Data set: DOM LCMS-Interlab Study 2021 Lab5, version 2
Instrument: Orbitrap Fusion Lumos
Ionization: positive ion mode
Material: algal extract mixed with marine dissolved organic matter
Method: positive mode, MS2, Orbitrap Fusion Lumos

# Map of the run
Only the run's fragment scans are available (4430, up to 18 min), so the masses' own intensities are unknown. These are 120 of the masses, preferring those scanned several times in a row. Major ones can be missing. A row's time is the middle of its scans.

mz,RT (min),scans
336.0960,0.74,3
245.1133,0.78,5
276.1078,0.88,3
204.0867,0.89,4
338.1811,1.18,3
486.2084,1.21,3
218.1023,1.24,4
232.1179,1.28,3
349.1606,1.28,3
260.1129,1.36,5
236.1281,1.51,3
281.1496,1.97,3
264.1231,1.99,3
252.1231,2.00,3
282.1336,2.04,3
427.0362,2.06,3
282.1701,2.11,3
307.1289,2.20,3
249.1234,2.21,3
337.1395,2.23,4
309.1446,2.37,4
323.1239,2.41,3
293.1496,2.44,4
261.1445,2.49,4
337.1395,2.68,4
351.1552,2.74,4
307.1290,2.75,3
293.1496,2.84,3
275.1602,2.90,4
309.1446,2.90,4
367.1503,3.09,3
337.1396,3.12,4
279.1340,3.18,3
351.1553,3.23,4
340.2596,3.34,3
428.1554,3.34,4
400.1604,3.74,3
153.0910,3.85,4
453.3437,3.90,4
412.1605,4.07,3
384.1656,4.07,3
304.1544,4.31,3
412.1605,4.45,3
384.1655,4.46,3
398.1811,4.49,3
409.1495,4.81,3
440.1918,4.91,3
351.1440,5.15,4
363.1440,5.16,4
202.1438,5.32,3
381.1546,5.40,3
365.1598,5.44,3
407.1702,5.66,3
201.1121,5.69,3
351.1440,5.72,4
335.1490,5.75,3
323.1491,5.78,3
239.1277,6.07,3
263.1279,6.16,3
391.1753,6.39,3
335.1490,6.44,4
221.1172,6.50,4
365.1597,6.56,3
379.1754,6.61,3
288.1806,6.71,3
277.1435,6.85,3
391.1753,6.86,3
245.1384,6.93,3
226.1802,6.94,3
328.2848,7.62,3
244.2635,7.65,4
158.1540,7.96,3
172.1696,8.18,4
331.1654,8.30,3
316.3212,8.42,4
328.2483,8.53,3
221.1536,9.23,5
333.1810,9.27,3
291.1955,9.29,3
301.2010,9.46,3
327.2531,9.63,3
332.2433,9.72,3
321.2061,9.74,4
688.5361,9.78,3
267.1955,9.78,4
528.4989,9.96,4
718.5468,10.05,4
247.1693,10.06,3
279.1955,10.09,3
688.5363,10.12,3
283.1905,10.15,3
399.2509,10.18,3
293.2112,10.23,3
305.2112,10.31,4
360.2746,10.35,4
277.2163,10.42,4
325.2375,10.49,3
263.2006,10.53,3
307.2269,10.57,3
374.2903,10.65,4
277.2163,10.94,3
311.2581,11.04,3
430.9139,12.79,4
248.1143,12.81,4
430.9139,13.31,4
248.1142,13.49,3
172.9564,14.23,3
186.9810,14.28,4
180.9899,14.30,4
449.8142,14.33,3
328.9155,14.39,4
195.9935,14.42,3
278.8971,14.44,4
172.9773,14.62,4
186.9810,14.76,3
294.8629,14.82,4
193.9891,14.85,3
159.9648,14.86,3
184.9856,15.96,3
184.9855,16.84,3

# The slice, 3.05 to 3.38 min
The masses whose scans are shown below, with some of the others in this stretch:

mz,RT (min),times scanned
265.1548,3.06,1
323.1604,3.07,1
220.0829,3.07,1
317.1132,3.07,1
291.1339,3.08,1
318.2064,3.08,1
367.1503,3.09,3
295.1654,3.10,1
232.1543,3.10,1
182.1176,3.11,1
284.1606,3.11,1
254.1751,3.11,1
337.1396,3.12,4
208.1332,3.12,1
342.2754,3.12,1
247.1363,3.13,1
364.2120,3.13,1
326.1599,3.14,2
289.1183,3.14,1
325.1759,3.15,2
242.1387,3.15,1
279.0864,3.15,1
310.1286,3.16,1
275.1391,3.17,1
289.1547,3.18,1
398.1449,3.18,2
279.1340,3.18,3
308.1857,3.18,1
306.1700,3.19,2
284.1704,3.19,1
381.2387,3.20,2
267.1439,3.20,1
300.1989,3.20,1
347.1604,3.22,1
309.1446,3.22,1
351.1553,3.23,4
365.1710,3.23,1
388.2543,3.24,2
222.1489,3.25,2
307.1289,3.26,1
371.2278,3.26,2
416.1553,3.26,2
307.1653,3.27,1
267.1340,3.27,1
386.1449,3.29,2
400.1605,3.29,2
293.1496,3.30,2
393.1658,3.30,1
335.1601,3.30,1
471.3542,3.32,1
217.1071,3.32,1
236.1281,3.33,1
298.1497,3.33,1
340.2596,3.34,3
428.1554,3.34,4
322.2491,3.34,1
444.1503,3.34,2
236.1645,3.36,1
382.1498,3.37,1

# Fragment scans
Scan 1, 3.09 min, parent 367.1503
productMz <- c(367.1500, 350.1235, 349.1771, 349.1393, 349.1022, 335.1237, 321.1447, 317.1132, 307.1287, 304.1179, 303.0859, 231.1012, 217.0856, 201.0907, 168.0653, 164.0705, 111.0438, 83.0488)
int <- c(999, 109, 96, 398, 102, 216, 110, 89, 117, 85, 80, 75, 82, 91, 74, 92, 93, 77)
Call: The ion is C17H23N2O7+. (p = 0.97).
Assigned peaks: 83.0488: C5H7O+ | 111.0438: C6H7O2+ | 164.0705: C9H10NO2+ | 168.0653: C8H10NO3+ (loss of C9H13NO4) | 201.0907: C13H13O2+ (loss of C4H10N2O5) | 217.0856: C13H13O3+ (loss of C4H10N2O4) | 231.1012: C14H15O3+ (loss of C3H8N2O4) | 303.0859: C16H15O6+ | 304.1179: C16H18NO5+ (loss of CH5NO2) | 307.1287: C15H19N2O5+ (loss of C2H4O2) | 317.1132: C16H17N2O5+ | 321.1447: C16H21N2O5+ (loss of CH2O2) | 335.1237: C16H19N2O6+ (loss of CH4O) | 349.1393: C17H21N2O6+ (loss of H2O) | 350.1235: C17H20NO7+ (loss of NH3) | 367.1500: C17H23N2O7+ (precursor)

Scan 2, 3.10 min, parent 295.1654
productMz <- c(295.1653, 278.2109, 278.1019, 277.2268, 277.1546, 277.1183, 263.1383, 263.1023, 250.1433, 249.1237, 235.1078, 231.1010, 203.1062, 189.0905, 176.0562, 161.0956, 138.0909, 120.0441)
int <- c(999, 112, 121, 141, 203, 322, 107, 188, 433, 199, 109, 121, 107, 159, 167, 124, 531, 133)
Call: Best ion formula, uncertain: C15H23N2O4+. (p = 0.77).
Assigned peaks: 120.0441: C7H6NO+ (loss of C8H17NO3) | 138.0909: C8H12NO+ (loss of C7H11NO3) | 161.0956: C11H13O+ (loss of C4H10N2O3) | 189.0905: C12H13O2+ (loss of C3H10N2O2) | 203.1062: C13H15O2+ (loss of C2H8N2O2) | 231.1010: C14H15O3+ | 235.1078: C12H15N2O3+ (loss of C3H8O) | 249.1237: C13H17N2O3+ (loss of C2H6O) | 250.1433: C14H20NO3+ (loss of CH3NO) | 263.1383: C14H19N2O3+ (loss of CH4O) | 277.1546: C15H21N2O3+ (loss of H2O) | 295.1653: C15H23N2O4+ (precursor)

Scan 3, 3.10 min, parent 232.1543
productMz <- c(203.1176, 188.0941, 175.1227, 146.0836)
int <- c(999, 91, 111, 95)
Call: The ion is C11H22NO4+. This scan alone may not settle the call. Some main peaks are unassigned, so the spectrum may be mixed.

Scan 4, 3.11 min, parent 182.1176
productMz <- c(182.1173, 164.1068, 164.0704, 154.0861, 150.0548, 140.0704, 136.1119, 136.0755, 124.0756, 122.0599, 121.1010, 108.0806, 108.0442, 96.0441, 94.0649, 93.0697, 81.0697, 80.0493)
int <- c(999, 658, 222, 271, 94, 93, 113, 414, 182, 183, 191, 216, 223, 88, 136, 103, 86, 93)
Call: The ion is C10H16NO2+. Possibly formed in the source. (p = 1.00).
Assigned peaks: 80.0493: C5H6N+ (loss of C5H10O2) | 81.0697: C6H9+ (loss of C4H7NO2) | 93.0697: C7H9+ (loss of C3H7NO2) | 94.0649: C6H8N+ (loss of C4H8O2) | 96.0441: C5H6NO+ (loss of C5H10O) | 108.0442: C6H6NO+ (loss of C4H10O) | 108.0806: C7H10N+ (loss of C3H6O2) | 121.1010: C9H13+ (loss of CH3NO2) | 122.0599: C7H8NO+ (loss of C3H8O) | 124.0756: C7H10NO+ (loss of C3H6O) | 136.0755: C8H10NO+ (loss of C2H6O) | 136.1119: C9H14N+ (loss of CH2O2) | 140.0704: C7H10NO2+ (loss of C3H6) | 154.0861: C8H12NO2+ (loss of C2H4) | 164.1068: C10H14NO+ (loss of H2O) | 182.1173: C10H16NO2+ (precursor)

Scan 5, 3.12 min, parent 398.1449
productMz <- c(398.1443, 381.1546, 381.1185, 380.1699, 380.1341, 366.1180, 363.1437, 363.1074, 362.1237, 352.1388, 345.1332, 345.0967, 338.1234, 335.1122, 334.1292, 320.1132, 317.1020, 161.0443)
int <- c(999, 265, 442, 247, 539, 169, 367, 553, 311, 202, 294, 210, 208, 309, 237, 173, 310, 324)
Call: The ion is C18H24NO9+. (p = 0.99).
Assigned peaks: 161.0443: C6H9O5+ | 317.1020: C17H17O6+ | 320.1132: C16H18NO6+ (loss of C2H6O3) | 335.1122: C17H19O7+ (loss of CH5NO2) | 338.1234: C16H20NO7+ (loss of C2H4O2) | 345.0967: C18H17O7+ (loss of 2 H2O + NH3) | 352.1388: C17H22NO7+ (loss of CH2O2) | 362.1237: C18H20NO7+ (loss of 2 H2O) | 363.1074: C18H19O8+ (loss of H2O + NH3) | 366.1180: C17H20NO8+ (loss of CH4O) | 380.1341: C18H22NO8+ (loss of H2O) | 398.1443: C18H24NO9+ (precursor)

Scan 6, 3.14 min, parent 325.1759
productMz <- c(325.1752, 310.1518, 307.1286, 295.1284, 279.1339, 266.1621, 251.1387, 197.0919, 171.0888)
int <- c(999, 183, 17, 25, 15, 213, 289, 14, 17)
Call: Ion C16H25N2O5+, likely [M+H]+ of C16H24N2O5; structure open. This scan alone may not settle the call. (p = 0.80).
Assigned peaks: 197.0919: C9H13N2O3+ (loss of C7H12O2) | 251.1387: C13H19N2O3+ (loss of C3H6O2) | 266.1621: C14H22N2O3+• | 279.1339: C14H19N2O4+ (loss of C2H6O) | 295.1284: C14H19N2O5+ (loss of C2H6) | 310.1518: C15H22N2O5+• | 325.1752: C16H25N2O5+ (precursor)
Candidates for C16H24N2O5 [M+H]+, with the chance of each: COC1=C(NC2=CCCCC2)CC(O)(CO)CC1=NCC(=O)O (in silico) 12% | something else 88%

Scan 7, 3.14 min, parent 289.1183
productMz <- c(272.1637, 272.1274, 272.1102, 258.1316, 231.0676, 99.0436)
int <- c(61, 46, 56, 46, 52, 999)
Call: Best ion formula, uncertain: C15H17N2O4+. Possibly formed in the source. (p = 0.54).
Assigned peaks: 99.0436: C5H7O2+ (loss of C10H10N2O2)

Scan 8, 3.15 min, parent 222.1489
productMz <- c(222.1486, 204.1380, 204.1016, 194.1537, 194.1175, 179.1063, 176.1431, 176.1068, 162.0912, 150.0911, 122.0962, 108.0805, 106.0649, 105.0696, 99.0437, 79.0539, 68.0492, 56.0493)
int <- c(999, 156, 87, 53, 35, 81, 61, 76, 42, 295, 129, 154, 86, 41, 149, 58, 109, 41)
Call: The ion is C13H20NO2+. (p = 1.00).
Assigned peaks: 56.0493: C3H6N+ (loss of C10H14O2) | 68.0492: C4H6N+ (loss of C9H14O2) | 79.0539: C6H7+ (loss of C7H13NO2) | 99.0437: C5H7O2+ (loss of C8H13N) | 105.0696: C8H9+ (loss of C5H11NO2) | 106.0649: C7H8N+ (loss of C6H12O2) | 108.0805: C7H10N+ (loss of C6H10O2) | 122.0962: C8H12N+ (loss of C5H8O2) | 150.0911: C9H12NO+ (loss of C4H8O) | 162.0912: C10H12NO+ (loss of C3H8O) | 176.1068: C11H14NO+ (loss of C2H6O) | 176.1431: C12H18N+ (loss of CH2O2) | 179.1063: C11H15O2+ (loss of C2H5N) | 194.1175: C11H16NO2+ (loss of C2H4) | 194.1537: C12H20NO+ (loss of CO) | 204.1380: C13H18NO+ (loss of H2O) | 222.1486: C13H20NO2+ (precursor)

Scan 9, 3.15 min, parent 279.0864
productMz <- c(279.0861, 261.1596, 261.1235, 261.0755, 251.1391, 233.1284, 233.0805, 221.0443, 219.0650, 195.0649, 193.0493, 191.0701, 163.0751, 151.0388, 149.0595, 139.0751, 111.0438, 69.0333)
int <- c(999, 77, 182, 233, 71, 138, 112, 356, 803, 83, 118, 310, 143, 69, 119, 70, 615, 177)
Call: The ion is C14H15O6+. (p = 0.99).
Assigned peaks: 69.0333: C4H5O+ | 111.0438: C6H7O2+ (loss of C8H8O4) | 139.0751: C8H11O2+ (loss of C6H4O4) | 149.0595: C9H9O2+ (loss of C5H6O4) | 151.0388: C8H7O3+ (loss of C6H8O3) | 163.0751: C10H11O2+ (loss of C4H4O4) | 191.0701: C11H11O3+ (loss of C3H4O3) | 193.0493: C10H9O4+ (loss of C4H6O2) | 195.0649: C10H11O4+ (loss of C4H4O2) | 219.0650: C12H11O4+ (loss of C2H4O2) | 221.0443: C11H9O5+ (loss of C3H6O) | 233.0805: C13H13O4+ (loss of CH2O2) | 261.0755: C14H13O5+ (loss of H2O) | 279.0861: C14H15O6+ (precursor)

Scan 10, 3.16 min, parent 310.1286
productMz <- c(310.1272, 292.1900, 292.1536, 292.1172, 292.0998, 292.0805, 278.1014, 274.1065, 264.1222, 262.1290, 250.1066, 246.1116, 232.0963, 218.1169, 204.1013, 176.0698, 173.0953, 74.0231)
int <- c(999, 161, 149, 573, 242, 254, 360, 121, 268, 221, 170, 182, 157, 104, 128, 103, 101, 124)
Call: Ion C15H20NO6+, likely [M+H]+ of C15H19NO6; structure open. (p = 0.82).
Assigned peaks: 74.0231: C2H4NO2+ | 173.0953: C12H13O+ (loss of C3H7NO5) | 176.0698: C10H10NO2+ (loss of C5H10O4) | 204.1013: C12H14NO2+ (loss of C3H6O4) | 218.1169: C13H16NO2+ (loss of C2H4O4) | 232.0963: C13H14NO3+ (loss of C2H6O3) | 246.1116: C14H16NO3+ (loss of CH2O2 + H2O) | 250.1066: C13H16NO4+ (loss of C2H4O2) | 264.1222: C14H18NO4+ (loss of CH2O2) | 274.1065: C15H16NO4+ (loss of 2 H2O) | 278.1014: C14H16NO5+ (loss of CH4O) | 292.1172: C15H18NO5+ (loss of H2O) | 310.1272: C15H20NO6+ (precursor)

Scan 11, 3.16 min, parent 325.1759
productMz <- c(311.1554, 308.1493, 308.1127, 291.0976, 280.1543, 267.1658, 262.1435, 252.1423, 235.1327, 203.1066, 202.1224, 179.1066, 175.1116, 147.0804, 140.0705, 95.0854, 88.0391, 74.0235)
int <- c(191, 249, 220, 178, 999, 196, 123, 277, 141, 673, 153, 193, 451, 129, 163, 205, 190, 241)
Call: Best ion formula, uncertain: C16H25N2O5+. (p = 0.52).
Assigned peaks: 74.0235: C2H4NO2+ | 88.0391: C3H6NO2+ | 95.0854: C7H11+ | 140.0705: C7H10NO2+ (loss of C9H15NO3) | 147.0804: C10H11O+ (loss of C6H14N2O4) | 175.1116: C12H15O+ (loss of C4H10N2O4) | 179.1066: C11H15O2+ (loss of C5H10N2O3) | 202.1224: C13H16NO+ (loss of C3H9NO4) | 203.1066: C13H15O2+ (loss of C3H10N2O3) | 235.1327: C14H19O3+ (loss of C2H6N2O2) | 262.1435: C15H20NO3+ (loss of CH5NO2) | 280.1543: C15H22NO4+ (loss of CH3NO) | 308.1493: C16H22NO5+ (loss of NH3)

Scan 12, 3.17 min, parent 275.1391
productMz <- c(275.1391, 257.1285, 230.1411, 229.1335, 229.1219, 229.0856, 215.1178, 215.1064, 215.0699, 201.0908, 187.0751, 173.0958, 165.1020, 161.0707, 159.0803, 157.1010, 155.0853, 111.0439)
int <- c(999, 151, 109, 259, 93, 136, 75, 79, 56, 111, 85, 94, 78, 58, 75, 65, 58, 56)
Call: Best ion formula, uncertain: C15H19N2O3+. (p = 0.69).
Assigned peaks: 111.0439: C6H7O2+ (loss of C9H12N2O) | 155.0853: C12H11+ (loss of C3H8N2O3) | 157.1010: C12H13+ (loss of C3H6N2O3) | 159.0803: C11H11O+ (loss of C4H8N2O2) | 161.0707: C9H9N2O+ (loss of C6H10O2) | 165.1020: C9H13N2O+ (loss of C6H6O2) | 173.0958: C12H13O+ (loss of C3H6N2O2) | 187.0751: C12H11O2+ (loss of C3H8N2O) | 201.0908: C13H13O2+ (loss of C2H6N2O) | 215.0699: C13H11O3+ (loss of C2H8N2) | 215.1064: C14H15O2+ (loss of CH4N2O) | 215.1178: C13H15N2O+ (loss of C2H4O2) | 229.0856: C14H13O3+ (loss of CH6N2) | 229.1335: C14H17N2O+ (loss of CH2O2) | 230.1411: C14H18N2O+• | 257.1285: C15H17N2O2+ (loss of H2O) | 275.1391: C15H19N2O3+ (precursor)

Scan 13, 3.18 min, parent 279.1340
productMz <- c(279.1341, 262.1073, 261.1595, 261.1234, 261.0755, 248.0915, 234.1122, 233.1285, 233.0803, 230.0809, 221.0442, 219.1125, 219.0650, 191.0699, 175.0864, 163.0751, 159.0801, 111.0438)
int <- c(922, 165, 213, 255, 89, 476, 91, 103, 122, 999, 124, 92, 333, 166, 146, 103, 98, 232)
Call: Best ion formula, uncertain: C14H19N2O4+. (p = 0.83).
Assigned peaks: 111.0438: C6H7O2+ (loss of C8H12N2O2) | 159.0801: C11H11O+ (loss of C3H8N2O3) | 163.0751: C10H11O2+ (loss of C4H8N2O2) | 175.0864: C10H11N2O+ (loss of C4H8O3) | 191.0699: C11H11O3+ (loss of C3H8N2O) | 219.0650: C12H11O4+ (loss of C2H8N2) | 219.1125: C12H15N2O2+ (loss of C2H4O2) | 230.0809: C13H12NO3+ | 233.0803: C13H13O4+ (loss of CH6N2) | 233.1285: C13H17N2O2+ (loss of CH2O2) | 234.1122: C13H16NO3+ (loss of CH3NO) | 248.0915: C13H14NO4+ (loss of CH5N) | 261.1234: C14H17N2O3+ (loss of H2O) | 262.1073: C14H16NO4+ (loss of NH3) | 279.1341: C14H19N2O4+ (precursor)

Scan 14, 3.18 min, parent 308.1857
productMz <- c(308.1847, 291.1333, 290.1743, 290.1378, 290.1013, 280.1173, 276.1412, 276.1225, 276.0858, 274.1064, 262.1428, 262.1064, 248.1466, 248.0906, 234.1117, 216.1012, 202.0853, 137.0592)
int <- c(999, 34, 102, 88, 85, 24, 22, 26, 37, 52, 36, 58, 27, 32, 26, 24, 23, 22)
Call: Best ion formula, uncertain: C17H26NO4+. This spectrum alone may not be enough to confirm it.

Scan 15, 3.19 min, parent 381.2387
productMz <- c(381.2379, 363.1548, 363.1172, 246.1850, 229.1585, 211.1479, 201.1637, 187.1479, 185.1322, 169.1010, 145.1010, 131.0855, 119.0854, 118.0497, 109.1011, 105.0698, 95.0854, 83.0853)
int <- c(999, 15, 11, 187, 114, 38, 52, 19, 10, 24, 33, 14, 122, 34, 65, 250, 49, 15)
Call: Best ion formula, uncertain: C20H33N2O5+. This ion alone may not settle the call. (p = 0.75).
Assigned peaks: 83.0853: C6H11+ | 95.0854: C7H11+ | 105.0698: C8H9+ | 109.1011: C8H13+ | 118.0497: C4H8NO3+ | 119.0854: C9H11+ | 131.0855: C10H11+ | 145.1010: C11H13+ | 169.1010: C13H13+ | 185.1322: C14H17+ (loss of C6H16N2O5) | 187.1479: C14H19+ (loss of C6H14N2O5) | 201.1637: C15H21+ (loss of C5H12N2O5) | 229.1585: C16H21O+ (loss of C4H12N2O4) | 246.1850: C16H24NO+ (loss of C4H9NO4) | 381.2379: C20H33N2O5+ (precursor)

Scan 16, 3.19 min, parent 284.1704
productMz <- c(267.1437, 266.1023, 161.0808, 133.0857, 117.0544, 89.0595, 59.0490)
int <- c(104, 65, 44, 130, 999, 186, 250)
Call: [M+NH4]+ of C11H22O7; best candidate, uncertain: COC(=O)COCCOCCOCCOCCO. (p = 0.65).
Assigned peaks: 59.0490: C3H7O+ | 89.0595: C4H9O2+ (loss of C7H17NO5) | 117.0544: C5H9O3+ | 133.0857: C6H13O3+ (loss of C5H13NO4) | 267.1437: C11H23O7+ (loss of NH3)
Candidates for C11H22O7 [M+NH4]+, with the chance of each: COC(=O)COCCOCCOCCOCCO 65% | something else 35%

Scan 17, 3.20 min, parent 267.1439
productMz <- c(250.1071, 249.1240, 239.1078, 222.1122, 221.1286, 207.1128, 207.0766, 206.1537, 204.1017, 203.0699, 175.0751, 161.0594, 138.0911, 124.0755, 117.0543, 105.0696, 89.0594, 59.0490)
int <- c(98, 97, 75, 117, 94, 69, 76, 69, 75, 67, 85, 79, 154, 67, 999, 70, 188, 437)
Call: Elutes with scan 16, and the two masses fit one molecule, C11H22O7, as [M+NH4]+ there and [M+H]+ here. The ion is then C11H23O7+.
Assigned peaks: 59.0490: C3H7O+ | 89.0594: C4H9O2+ (loss of C7H14O5) | 105.0696: C8H9+ | 117.0543: C5H9O3+ (loss of C6H14O4)
Candidates for C11H22O7 [M+H]+, with the chance of each: COC(=O)COCCOCCOCCOCCO 20% | something else 80%

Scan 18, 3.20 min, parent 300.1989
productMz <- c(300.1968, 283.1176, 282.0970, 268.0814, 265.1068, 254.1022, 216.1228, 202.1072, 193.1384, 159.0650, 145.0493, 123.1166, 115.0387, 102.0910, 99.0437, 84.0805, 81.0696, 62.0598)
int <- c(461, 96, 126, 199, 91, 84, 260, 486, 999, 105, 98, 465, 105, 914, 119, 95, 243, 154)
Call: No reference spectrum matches. Formula: undetermined. Fragments with one fitting formula: 123.1166 C9H15+, 102.0910 C5H12NO+, 99.0437 C5H7O2+, 84.0805 C5H10N+, 81.0696 C6H9+, 62.0598 C2H8NO+.

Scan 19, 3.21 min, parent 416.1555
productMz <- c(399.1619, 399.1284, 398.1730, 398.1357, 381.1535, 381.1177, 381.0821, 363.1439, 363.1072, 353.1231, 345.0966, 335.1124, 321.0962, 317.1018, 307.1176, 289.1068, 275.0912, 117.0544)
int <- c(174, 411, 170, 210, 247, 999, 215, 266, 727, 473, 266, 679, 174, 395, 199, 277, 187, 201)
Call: Ion C18H26NO10+, likely [M+NH4]+ of C18H22O10; structure open. (p = 0.97).
Assigned peaks: 117.0544: C5H9O3+ | 275.0912: C15H15O5+ | 289.1068: C16H17O5+ | 307.1176: C16H19O6+ (loss of C2H7NO4) | 317.1018: C17H17O6+ | 321.0962: C16H17O7+ | 335.1124: C17H19O7+ | 345.0966: C18H17O7+ | 353.1231: C17H21O8+ (loss of CH5NO2) | 363.1072: C18H19O8+ (loss of 2 H2O + NH3) | 381.1177: C18H21O9+ (loss of H2O + NH3) | 399.1284: C18H23O10+ (loss of NH3)

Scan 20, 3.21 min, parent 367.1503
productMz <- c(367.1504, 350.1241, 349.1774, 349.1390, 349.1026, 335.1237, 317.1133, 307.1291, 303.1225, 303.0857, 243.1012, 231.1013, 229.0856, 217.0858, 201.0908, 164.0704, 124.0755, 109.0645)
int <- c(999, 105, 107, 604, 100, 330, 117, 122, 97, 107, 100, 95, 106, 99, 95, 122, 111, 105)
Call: Best ion formula, uncertain: C17H23N2O7+. (p = 0.88).
Assigned peaks: 109.0645: C7H9O+ | 124.0755: C7H10NO+ | 164.0704: C9H10NO2+ | 201.0908: C13H13O2+ (loss of C4H10N2O5) | 217.0858: C13H13O3+ (loss of C4H10N2O4) | 229.0856: C14H13O3+ (loss of C3H10N2O4) | 231.1013: C14H15O3+ (loss of C3H8N2O4) | 243.1012: C15H15O3+ (loss of C2H8N2O4) | 303.0857: C16H15O6+ | 307.1291: C15H19N2O5+ (loss of C2H4O2) | 317.1133: C16H17N2O5+ | 335.1237: C16H19N2O6+ (loss of CH4O) | 349.1390: C17H21N2O6+ (loss of H2O) | 367.1504: C17H23N2O7+ (precursor)

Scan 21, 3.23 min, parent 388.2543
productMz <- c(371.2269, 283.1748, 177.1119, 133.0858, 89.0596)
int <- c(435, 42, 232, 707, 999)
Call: Octaethylene glycol, OCCOCCOCCOCCOCCOCCOCCOCCO; C16H34O9, [M+NH4]+. No standard was run. (p = 0.92). Likely class: Organooxygen compounds.
Assigned peaks: 89.0596: C4H9O2+ (*CCOCCO) | 133.0858: C6H13O3+ (*CCOCCOCCO) | 177.1119: C8H17O4+ (*CCOCCOCCOCCO) | 283.1748: C12H27O7+ (*OCCOCCOCCOCCOCCOCCO) | 371.2269: C16H35O9+ (loss of NH3)
Candidates for C16H34O9 [M+NH4]+, with the chance of each: Octaethylene glycol, OCCOCCOCCOCCOCCOCCOCCOCCO 92% | something else 8%

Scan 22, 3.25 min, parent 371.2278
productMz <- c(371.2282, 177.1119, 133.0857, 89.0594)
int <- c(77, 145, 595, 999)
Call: Comes out with scan 21, and together they fit one molecule, C16H34O9, as [M+NH4]+ there and [M+H]+ here. That would make the ion C16H35O9+.
Assigned peaks: 89.0594: C4H9O2+ | 133.0857: C6H13O3+ | 177.1119: C8H17O4+ (loss of C8H18O5) | 371.2282: C16H35O9+ (precursor)

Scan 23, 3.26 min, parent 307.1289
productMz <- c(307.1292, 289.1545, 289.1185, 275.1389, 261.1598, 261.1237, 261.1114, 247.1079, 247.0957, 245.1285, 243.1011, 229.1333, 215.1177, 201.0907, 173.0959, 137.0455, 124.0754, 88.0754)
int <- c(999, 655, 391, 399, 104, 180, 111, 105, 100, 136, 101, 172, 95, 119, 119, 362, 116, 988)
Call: The ion is C15H19N2O5+. (p = 0.99).
Assigned peaks: 88.0754: C4H10NO+ | 124.0754: C7H10NO+ (loss of C8H9NO4) | 173.0959: C12H13O+ (loss of C3H6N2O4) | 201.0907: C13H13O2+ (loss of C2H6N2O3) | 215.1177: C13H15N2O+ (loss of C2H4O4) | 229.1333: C14H17N2O+ (loss of CH2O4) | 245.1285: C14H17N2O2+ (loss of CH2O3) | 247.0957: C14H15O4+ (loss of CH4N2O) | 247.1079: C13H15N2O3+ (loss of C2H4O2) | 261.1237: C14H17N2O3+ (loss of CH2O2) | 289.1185: C15H17N2O4+ (loss of H2O) | 307.1292: C15H19N2O5+ (precursor)

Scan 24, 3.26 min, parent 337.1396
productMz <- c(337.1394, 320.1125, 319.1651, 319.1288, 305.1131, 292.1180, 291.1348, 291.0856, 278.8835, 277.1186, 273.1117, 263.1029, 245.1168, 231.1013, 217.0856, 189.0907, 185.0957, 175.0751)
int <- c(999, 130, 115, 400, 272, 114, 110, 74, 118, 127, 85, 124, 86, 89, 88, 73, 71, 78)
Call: The ion is C16H21N2O6+. (p = 0.97).
Assigned peaks: 175.0751: C11H11O2+ (loss of C5H10N2O4) | 185.0957: C13H13O+ (loss of C3H8N2O5) | 189.0907: C12H13O2+ (loss of C4H8N2O4) | 217.0856: C13H13O3+ (loss of C3H8N2O3) | 231.1013: C14H15O3+ (loss of C2H6N2O3) | 245.1168: C15H17O3+ (loss of CH4N2O3) | 263.1029: C13H15N2O4+ (loss of C3H6O2) | 277.1186: C14H17N2O4+ (loss of C2H4O2) | 291.0856: C15H15O6+ (loss of CH6N2) | 292.1180: C15H18NO5+ (loss of CH3NO) | 305.1131: C15H17N2O5+ (loss of CH4O) | 319.1288: C16H19N2O5+ (loss of H2O) | 320.1125: C16H18NO6+ (loss of NH3) | 337.1394: C16H21N2O6+ (precursor)

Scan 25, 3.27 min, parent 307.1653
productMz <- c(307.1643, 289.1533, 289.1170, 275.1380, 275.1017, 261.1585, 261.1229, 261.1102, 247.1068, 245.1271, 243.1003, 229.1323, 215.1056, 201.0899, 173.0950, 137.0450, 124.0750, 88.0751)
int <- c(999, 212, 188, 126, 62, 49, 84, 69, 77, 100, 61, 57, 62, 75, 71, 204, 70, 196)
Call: The ion is C16H23N2O4+. (p = 0.99).
Assigned peaks: 88.0751: C4H10NO+ | 124.0750: C7H10NO+ (loss of C9H13NO3) | 173.0950: C12H13O+ (loss of C4H10N2O3) | 201.0899: C13H13O2+ (loss of C3H10N2O2) | 215.1056: C14H15O2+ (loss of C2H8N2O2) | 229.1323: C14H17N2O+ (loss of C2H6O3) | 243.1003: C15H15O3+ | 245.1271: C14H17N2O2+ (loss of C2H6O2) | 247.1068: C13H15N2O3+ (loss of C3H8O) | 261.1229: C14H17N2O3+ (loss of C2H6O) | 261.1585: C15H21N2O2+ (loss of CH2O2) | 275.1380: C15H19N2O3+ (loss of CH4O) | 289.1533: C16H21N2O3+ (loss of H2O) | 307.1643: C16H23N2O4+ (precursor)

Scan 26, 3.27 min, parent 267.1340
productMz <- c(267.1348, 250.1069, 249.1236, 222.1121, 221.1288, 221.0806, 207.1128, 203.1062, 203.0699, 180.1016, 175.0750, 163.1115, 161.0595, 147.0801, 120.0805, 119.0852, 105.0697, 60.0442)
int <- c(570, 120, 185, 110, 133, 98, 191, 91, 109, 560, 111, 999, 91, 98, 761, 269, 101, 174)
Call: Ion C13H19N2O4+, likely [M+H]+ of C13H18N2O4; structure open. (p = 0.98). Likely class: Carboxylic acids and derivatives.
Assigned peaks: 60.0442: C2H6NO+ | 105.0697: C8H9+ (loss of C5H10N2O4) | 119.0852: C9H11+ (loss of C4H8N2O4) | 120.0805: C8H10N+ (loss of C5H9NO4) | 147.0801: C10H11O+ (loss of C3H8N2O3) | 161.0595: C10H9O2+ (loss of C3H10N2O2) | 163.1115: C11H15O+ (loss of C2H4N2O3) | 175.0750: C11H11O2+ (loss of C2H8N2O2) | 180.1016: C10H14NO2+ (loss of C3H5NO2) | 203.0699: C12H11O3+ | 207.1128: C11H15N2O2+ (loss of C2H4O2) | 221.0806: C12H13O4+ (loss of CH6N2) | 221.1288: C12H17N2O2+ (loss of CH2O2) | 222.1121: C12H16NO3+ (loss of CH3NO) | 249.1236: C13H17N2O3+ (loss of H2O) | 250.1069: C13H16NO4+ (loss of NH3) | 267.1348: C13H19N2O4+ (precursor)

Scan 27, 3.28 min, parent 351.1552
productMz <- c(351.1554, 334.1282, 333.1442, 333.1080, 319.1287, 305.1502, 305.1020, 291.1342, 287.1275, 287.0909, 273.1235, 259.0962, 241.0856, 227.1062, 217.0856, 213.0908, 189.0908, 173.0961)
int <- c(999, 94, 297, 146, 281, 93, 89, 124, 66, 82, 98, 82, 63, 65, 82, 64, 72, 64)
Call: The ion is C17H23N2O6+. (p = 1.00).
Assigned peaks: 173.0961: C12H13O+ (loss of C5H10N2O5) | 189.0908: C12H13O2+ (loss of C5H10N2O4) | 213.0908: C14H13O2+ (loss of C3H10N2O4) | 217.0856: C13H13O3+ (loss of C4H10N2O3) | 227.1062: C15H15O2+ (loss of C2H8N2O4) | 241.0856: C15H13O3+ | 259.0962: C15H15O4+ (loss of C2H8N2O2) | 273.1235: C15H17N2O3+ (loss of C2H6O3) | 287.0909: C16H15O5+ | 291.1342: C15H19N2O4+ (loss of C2H4O2) | 305.1020: C16H17O6+ (loss of CH6N2) | 319.1287: C16H19N2O5+ (loss of CH4O) | 333.1442: C17H21N2O5+ (loss of H2O) | 334.1282: C17H20NO6+ (loss of NH3) | 351.1554: C17H23N2O6+ (precursor)

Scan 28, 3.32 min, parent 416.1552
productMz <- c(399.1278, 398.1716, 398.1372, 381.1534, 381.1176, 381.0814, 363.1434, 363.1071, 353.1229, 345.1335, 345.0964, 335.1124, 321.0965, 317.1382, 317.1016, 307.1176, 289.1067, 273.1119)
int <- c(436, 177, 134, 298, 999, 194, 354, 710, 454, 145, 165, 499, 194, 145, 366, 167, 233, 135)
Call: Ion C18H26NO10+, likely [M+NH4]+ of C18H22O10; structure open. (p = 0.99).
Assigned peaks: 273.1119: C16H17O4+ | 289.1067: C16H17O5+ | 307.1176: C16H19O6+ (loss of C2H7NO4) | 317.1016: C17H17O6+ | 321.0965: C16H17O7+ | 335.1124: C17H19O7+ | 345.0964: C18H17O7+ | 353.1229: C17H21O8+ (loss of CH5NO2) | 363.1071: C18H19O8+ (loss of 2 H2O + NH3) | 381.1176: C18H21O9+ (loss of H2O + NH3) | 399.1278: C18H23O10+ (loss of NH3)

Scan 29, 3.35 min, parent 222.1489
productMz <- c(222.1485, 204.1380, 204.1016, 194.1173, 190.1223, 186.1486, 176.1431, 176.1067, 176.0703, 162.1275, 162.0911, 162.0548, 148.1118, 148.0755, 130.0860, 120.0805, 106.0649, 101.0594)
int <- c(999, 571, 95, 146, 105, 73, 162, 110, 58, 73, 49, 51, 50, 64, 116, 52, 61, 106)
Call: The ion is C13H20NO2+. (p = 0.99).
Assigned peaks: 101.0594: C5H9O2+ (loss of C8H11N) | 106.0649: C7H8N+ (loss of C6H12O2) | 120.0805: C8H10N+ (loss of C5H10O2) | 130.0860: C6H12NO2+ (loss of C7H8) | 148.0755: C9H10NO+ (loss of C4H10O) | 148.1118: C10H14N+ (loss of C3H6O2) | 162.0911: C10H12NO+ (loss of C3H8O) | 162.1275: C11H16N+ (loss of C2H4O2) | 176.1067: C11H14NO+ (loss of C2H6O) | 176.1431: C12H18N+ (loss of CH2O2) | 190.1223: C12H16NO+ (loss of CH4O) | 194.1173: C11H16NO2+ (loss of C2H4) | 204.1380: C13H18NO+ (loss of H2O) | 222.1485: C13H20NO2+ (precursor)

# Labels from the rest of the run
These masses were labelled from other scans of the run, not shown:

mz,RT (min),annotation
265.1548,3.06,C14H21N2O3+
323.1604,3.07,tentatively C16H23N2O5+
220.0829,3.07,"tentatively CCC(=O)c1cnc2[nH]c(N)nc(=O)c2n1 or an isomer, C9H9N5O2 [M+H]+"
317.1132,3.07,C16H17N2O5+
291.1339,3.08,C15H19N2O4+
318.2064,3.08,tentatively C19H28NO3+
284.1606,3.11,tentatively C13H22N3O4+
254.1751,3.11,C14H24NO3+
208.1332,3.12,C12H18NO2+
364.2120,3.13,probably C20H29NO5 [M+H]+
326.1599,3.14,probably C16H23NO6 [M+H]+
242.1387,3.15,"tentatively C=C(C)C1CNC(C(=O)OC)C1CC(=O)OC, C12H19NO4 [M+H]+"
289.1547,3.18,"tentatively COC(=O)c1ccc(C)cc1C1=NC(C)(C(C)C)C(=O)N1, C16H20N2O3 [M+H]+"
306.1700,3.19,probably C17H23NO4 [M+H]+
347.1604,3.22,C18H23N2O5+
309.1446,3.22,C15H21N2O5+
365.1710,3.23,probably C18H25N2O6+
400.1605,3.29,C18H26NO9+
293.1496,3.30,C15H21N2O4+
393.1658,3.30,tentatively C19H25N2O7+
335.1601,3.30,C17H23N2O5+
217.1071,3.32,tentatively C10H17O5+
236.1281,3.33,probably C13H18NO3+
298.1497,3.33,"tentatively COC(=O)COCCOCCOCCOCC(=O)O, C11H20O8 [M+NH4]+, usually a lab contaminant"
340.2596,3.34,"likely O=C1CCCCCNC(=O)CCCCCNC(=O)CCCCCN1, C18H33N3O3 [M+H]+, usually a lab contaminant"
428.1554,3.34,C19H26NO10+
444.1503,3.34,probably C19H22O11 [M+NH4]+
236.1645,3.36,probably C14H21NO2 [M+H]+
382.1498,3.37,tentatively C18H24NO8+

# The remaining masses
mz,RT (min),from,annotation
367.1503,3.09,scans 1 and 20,C17H23N2O7+
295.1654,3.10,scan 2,tentatively C15H23N2O4+
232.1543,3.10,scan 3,probably C11H22NO4+ (the spectrum may be mixed)
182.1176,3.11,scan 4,C10H16NO2+
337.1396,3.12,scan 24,C16H21N2O6+
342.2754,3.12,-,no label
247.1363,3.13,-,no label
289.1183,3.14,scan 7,tentatively C15H17N2O4+
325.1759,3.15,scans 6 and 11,probably C16H24N2O5 [M+H]+
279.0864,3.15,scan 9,C14H15O6+
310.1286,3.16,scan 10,probably C15H19NO6 [M+H]+
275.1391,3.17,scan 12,tentatively C15H19N2O3+
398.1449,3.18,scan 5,C18H24NO9+
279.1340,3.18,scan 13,tentatively C14H19N2O4+
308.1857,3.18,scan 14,tentatively C17H26NO4+
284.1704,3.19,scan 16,"tentatively COC(=O)COCCOCCOCCOCCO, C11H22O7 [M+NH4]+, usually a lab contaminant"
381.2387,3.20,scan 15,tentatively C20H33N2O5+
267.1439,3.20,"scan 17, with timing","probably [M+H]+ of the molecule that gives 284.1704 (tentatively COC(=O)COCCOCCOCCOCCO), usually a lab contaminant"
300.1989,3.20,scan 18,no label
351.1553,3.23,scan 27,C17H23N2O6+
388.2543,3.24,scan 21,"Octaethylene glycol, C16H34O9 [M+NH4]+, usually a lab contaminant"
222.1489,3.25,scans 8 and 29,C13H20NO2+
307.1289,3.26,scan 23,C15H19N2O5+
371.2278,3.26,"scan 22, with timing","probably [M+H]+ of the molecule that gives 388.2543 (Octaethylene glycol), usually a lab contaminant"
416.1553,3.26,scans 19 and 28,probably C18H22O10 [M+NH4]+
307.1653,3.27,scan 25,C16H23N2O4+
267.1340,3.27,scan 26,probably C13H18N2O4 [M+H]+
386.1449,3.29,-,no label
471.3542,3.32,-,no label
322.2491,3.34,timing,"probably [M+H-H2O]+ of the molecule that gives 340.2596 (likely O=C1CCCCCNC(=O)CCCCCNC(=O)CCCCCN1), usually a lab contaminant"

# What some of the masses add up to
- At 3.19 min, 2 masses probably come from one molecule, tentatively COC(=O)COCCOCCOCCOCCO (C11H22O7), usually a lab contaminant: 284.1704 [M+NH4]+ and 267.1439 [M+H]+.
- At 3.24 min, 2 masses probably come from one molecule, Octaethylene glycol (C16H34O9), usually a lab contaminant: 388.2543 [M+NH4]+ and 371.2278 [M+H]+.
- At 3.34 min, 2 masses probably come from one molecule, likely O=C1CCCCCNC(=O)CCCCCNC(=O)CCCCCN1 (C18H33N3O3), usually a lab contaminant: 340.2596 [M+H]+ and 322.2491 [M+H-H2O]+.